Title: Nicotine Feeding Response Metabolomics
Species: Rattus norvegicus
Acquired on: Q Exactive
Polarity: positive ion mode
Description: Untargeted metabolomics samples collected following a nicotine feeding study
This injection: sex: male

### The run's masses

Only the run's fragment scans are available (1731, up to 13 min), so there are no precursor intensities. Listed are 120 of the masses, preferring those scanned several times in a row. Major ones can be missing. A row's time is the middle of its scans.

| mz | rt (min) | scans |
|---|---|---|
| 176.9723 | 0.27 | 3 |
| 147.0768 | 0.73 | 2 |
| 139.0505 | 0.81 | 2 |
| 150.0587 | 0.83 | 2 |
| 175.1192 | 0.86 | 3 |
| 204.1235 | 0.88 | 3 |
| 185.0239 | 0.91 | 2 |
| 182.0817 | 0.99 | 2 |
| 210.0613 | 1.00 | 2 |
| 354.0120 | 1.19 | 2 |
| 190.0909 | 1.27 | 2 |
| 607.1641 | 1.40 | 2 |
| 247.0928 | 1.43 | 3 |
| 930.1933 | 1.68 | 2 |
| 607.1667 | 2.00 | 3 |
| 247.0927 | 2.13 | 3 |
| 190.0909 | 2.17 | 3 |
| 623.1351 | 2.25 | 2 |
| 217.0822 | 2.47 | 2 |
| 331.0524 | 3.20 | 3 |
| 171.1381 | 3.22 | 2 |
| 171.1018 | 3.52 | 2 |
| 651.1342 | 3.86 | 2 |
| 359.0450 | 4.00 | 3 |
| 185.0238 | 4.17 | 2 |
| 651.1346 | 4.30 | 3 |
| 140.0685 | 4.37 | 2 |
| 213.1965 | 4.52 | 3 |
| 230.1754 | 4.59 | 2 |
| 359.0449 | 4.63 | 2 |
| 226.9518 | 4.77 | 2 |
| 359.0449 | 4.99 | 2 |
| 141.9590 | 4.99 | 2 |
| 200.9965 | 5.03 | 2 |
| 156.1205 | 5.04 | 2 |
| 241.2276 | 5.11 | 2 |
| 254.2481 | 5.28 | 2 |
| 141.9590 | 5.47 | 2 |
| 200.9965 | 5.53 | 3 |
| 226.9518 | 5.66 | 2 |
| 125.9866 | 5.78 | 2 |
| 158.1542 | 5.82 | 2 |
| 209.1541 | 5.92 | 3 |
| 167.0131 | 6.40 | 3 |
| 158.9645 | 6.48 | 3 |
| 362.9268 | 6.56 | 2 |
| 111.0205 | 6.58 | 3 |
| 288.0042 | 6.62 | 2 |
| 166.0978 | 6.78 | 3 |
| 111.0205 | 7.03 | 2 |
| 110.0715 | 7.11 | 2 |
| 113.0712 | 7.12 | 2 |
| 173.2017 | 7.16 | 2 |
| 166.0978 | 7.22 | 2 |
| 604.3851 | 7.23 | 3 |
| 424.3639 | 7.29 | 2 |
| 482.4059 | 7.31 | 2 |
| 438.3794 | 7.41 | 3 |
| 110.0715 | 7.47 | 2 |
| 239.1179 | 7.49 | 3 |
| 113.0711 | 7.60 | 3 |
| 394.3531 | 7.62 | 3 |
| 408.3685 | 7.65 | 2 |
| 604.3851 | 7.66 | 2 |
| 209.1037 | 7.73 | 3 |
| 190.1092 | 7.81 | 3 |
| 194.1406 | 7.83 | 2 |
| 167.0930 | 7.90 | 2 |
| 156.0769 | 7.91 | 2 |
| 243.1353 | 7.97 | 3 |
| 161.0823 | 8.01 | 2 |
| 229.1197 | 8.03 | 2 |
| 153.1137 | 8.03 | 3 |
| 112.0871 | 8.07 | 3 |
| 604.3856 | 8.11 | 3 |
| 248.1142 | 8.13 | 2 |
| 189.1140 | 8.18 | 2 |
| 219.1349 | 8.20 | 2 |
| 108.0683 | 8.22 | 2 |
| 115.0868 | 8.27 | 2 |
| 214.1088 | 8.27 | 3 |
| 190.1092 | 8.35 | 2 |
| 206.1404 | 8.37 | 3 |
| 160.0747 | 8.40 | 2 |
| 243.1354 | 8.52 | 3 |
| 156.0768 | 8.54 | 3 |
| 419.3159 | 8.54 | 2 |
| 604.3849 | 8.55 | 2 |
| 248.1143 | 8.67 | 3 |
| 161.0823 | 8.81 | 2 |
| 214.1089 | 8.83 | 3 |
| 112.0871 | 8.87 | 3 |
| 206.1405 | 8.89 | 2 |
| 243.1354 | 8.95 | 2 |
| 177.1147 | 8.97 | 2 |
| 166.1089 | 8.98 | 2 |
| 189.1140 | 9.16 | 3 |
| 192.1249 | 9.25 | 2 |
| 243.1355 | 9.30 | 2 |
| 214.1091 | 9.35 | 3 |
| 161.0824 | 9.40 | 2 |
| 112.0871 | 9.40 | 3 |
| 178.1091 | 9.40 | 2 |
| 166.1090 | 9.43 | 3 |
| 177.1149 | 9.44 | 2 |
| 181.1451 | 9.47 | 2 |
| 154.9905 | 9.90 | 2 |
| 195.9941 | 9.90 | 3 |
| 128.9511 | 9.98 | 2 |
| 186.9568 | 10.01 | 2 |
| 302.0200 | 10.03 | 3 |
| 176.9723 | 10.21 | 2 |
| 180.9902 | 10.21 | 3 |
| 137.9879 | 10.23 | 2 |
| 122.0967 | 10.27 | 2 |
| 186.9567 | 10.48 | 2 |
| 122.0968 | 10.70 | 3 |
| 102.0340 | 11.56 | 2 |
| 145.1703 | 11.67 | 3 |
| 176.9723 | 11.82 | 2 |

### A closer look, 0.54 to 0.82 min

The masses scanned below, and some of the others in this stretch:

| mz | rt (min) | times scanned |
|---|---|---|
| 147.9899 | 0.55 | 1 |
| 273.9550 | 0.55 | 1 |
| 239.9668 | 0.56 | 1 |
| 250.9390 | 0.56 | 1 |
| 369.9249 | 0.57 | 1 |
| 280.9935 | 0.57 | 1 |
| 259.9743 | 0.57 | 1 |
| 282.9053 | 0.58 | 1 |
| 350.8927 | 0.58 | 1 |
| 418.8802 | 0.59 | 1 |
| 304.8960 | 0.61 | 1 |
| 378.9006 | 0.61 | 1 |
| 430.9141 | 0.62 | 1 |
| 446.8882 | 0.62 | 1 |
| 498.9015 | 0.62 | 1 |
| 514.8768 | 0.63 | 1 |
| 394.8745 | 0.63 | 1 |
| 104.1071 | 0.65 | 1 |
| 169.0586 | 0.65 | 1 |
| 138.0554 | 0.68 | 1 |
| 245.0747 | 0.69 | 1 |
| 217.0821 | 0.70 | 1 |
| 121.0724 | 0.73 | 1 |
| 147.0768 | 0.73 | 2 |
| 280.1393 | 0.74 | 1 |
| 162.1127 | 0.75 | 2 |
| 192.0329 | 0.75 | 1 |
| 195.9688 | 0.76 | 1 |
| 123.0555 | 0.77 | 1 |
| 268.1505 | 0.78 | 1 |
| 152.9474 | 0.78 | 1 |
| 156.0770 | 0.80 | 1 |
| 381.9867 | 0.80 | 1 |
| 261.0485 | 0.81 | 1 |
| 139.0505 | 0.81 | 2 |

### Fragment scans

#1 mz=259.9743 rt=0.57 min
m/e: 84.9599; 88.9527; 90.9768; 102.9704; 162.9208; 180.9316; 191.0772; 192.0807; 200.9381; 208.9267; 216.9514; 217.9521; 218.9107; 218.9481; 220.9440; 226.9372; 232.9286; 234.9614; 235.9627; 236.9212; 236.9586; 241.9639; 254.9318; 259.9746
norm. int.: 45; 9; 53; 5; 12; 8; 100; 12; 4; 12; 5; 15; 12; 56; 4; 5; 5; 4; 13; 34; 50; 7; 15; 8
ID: Likely inorganic or metal-containing ion. (p = 0.65)

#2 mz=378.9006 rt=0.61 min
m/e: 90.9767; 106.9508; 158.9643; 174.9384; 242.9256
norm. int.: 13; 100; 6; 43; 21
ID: Likely inorganic or metal-containing ion. (p = 0.80)

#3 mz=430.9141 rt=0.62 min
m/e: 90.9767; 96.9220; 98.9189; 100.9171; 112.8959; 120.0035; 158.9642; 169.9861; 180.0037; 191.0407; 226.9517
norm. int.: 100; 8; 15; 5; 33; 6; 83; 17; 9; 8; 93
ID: Likely salt cluster ion. (p = 0.84)

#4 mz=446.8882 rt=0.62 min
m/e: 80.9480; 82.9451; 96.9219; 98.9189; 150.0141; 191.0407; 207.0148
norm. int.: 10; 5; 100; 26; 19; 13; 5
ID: Likely inorganic or metal-containing ion. (p = 0.80)

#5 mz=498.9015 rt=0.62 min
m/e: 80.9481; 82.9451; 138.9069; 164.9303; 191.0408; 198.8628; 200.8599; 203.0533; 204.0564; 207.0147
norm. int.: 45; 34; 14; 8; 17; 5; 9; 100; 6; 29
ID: Likely salt cluster ion. (p = 0.80)

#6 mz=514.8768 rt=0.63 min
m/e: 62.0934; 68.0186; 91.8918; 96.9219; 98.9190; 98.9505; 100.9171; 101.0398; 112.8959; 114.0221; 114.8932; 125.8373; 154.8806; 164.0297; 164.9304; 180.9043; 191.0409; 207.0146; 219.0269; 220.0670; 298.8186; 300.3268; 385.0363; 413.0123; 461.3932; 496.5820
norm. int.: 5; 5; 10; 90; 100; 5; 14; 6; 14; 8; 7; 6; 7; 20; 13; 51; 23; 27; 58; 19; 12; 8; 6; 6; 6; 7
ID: Likely inorganic or metal-containing ion. (p = 0.80)

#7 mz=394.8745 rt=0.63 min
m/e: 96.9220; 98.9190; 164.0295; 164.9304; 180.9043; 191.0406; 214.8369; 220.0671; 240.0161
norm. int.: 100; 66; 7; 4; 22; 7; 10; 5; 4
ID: Likely inorganic or metal-containing ion. (p = 0.80)

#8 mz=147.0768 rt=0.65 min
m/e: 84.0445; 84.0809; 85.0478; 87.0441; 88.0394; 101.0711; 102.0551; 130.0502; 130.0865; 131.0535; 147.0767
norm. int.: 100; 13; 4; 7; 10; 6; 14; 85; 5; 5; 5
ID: C5H10N2O3, seen as [M+H]+. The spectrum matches Glutamine, OC(=N)CCC(N)C(=O)O (MSI level 2). Belongs to Carboxylic acids and derivatives.
Assigned peaks: 84.0445 C4H6NO+ loss of CH5NO2; 101.0711 C4H9N2O+ loss of CH2O2; 102.0551 C4H8NO2+ loss of CH3NO; 130.0502 C5H8NO3+ loss of NH3; 147.0767 C5H11N2O3+ (precursor)

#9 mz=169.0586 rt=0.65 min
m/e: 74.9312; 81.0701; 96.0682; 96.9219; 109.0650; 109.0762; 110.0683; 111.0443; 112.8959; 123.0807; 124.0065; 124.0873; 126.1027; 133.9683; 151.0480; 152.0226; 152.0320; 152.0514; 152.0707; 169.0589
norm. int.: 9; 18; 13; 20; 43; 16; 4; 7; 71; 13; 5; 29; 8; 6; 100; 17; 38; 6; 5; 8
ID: Appears at about the same time as scan 8, and together they fit one molecule, C5H10N2O3, as [M+H]+ there and [M+Na]+ here. The ion is then C5H10N2NaO3+.

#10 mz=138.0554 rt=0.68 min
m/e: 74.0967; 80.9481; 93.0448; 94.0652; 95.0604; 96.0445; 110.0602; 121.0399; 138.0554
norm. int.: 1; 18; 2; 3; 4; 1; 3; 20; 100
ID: Ion formula probably C7H8NO2+.

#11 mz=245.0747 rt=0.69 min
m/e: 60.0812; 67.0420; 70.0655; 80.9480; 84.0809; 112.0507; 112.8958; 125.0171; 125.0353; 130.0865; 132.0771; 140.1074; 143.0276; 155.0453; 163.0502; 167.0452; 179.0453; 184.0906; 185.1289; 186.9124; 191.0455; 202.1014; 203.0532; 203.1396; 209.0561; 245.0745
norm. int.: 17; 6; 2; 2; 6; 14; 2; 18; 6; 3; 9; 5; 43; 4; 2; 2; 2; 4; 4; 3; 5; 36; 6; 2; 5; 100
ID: Composition C7H14N2NaO6+; not identified further. Another ion of the same compound would help confirm this.

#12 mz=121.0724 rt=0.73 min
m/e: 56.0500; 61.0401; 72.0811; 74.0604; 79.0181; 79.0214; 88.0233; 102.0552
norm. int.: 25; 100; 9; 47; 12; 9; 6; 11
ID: Ion formula probably C2H9N4O2+. A better scan would help confirm this. (p = 0.88)

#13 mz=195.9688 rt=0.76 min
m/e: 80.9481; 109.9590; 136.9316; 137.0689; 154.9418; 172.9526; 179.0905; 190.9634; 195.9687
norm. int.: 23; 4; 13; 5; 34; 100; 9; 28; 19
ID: Likely inorganic or metal-containing ion. (p = 0.80)

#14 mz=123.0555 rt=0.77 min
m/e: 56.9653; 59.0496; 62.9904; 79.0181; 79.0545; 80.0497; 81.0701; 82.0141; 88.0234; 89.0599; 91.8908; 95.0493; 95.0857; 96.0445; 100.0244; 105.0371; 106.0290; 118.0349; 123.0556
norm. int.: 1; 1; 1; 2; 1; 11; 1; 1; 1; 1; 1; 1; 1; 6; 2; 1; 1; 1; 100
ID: Tentatively Nicotinamide, NC(=O)c1cccnc1 (C6H6N2O, [M+H]+). (p = 0.63). Class: Pyridines and derivatives.
Assigned peaks: 79.0181 C5H3O+ loss of CH4N2; 80.0497 C5H6N+ loss of HNCO; 96.0445 C5H6NO+ loss of HCN; 106.0290 C6H4NO+ loss of NH3; 123.0556 C6H7N2O+ (precursor)
Possible structures for C6H6N2O [M+H]+ (probability): Nicotinamide, NC(=O)c1cccnc1 (63%); Isonicotinamide, NC(=O)c1ccncc1 (8%); other (29%)

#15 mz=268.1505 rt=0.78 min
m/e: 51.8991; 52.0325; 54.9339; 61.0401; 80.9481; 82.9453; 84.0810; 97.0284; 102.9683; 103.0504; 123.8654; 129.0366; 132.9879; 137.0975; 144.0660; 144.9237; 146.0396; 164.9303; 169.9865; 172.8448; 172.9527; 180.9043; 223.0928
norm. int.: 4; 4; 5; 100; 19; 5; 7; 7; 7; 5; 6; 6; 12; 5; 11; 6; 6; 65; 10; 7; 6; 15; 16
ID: Precursor loses C2H7N to 223.0928. Small ions: 144.0660 C6H10NO3+, 103.0504 C3H7N2O2+, 84.0810 C5H10N+.

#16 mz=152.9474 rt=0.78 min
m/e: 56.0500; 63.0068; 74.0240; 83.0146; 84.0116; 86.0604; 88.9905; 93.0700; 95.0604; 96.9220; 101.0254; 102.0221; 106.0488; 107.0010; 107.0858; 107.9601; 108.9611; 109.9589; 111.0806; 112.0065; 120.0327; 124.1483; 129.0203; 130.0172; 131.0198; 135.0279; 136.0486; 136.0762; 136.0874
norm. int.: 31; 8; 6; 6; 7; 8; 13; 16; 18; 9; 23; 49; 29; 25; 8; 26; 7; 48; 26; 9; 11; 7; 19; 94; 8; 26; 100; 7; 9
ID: Unknown.

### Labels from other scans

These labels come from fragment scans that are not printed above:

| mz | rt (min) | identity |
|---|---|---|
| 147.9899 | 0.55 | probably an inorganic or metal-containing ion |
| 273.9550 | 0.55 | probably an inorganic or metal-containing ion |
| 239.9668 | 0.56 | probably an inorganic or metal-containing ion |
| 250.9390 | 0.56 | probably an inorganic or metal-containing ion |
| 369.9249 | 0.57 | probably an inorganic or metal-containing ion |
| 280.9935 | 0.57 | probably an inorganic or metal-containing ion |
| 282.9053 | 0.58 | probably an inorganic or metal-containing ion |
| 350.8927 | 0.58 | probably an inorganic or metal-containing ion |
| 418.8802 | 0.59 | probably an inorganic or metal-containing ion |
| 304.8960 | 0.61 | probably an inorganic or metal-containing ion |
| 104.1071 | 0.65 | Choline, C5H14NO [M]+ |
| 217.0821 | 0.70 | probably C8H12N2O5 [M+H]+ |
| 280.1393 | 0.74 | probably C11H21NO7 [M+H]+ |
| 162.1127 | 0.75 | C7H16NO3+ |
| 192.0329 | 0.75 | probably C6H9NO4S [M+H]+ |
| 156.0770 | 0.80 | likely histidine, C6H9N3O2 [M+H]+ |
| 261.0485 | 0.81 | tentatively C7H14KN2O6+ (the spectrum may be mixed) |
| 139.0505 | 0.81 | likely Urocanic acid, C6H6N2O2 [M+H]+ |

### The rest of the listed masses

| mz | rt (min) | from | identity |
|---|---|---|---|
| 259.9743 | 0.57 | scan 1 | probably an inorganic or metal-containing ion |
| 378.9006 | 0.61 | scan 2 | probably an inorganic or metal-containing ion |
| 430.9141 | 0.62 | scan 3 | probably a salt cluster ion |
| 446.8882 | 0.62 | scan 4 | probably an inorganic or metal-containing ion |
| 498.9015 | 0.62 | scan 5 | probably a salt cluster ion |
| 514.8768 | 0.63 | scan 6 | probably an inorganic or metal-containing ion |
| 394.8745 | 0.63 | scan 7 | probably an inorganic or metal-containing ion |
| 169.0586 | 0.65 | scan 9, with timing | probably [M+Na]+ of the molecule that gives 147.0768 (putatively Glutamine) |
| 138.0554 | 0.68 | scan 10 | tentatively C7H8NO2+ |
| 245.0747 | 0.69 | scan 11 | probably C7H14N2NaO6+ |
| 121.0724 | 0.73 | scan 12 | tentatively C2H9N4O2+ |
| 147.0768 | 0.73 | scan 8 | putatively Glutamine, C5H10N2O3 [M+H]+ |
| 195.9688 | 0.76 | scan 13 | probably an inorganic or metal-containing ion |
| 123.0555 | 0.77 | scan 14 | tentatively Nicotinamide, C6H6N2O [M+H]+ |
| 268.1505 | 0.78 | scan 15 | unlabelled |
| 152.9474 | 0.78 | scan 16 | unlabelled |
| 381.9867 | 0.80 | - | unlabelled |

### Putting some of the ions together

- At 0.73 min, 2 masses probably come from one molecule, putatively Glutamine (C5H10N2O3): 147.0768 [M+H]+ and 169.0586 [M+Na]+.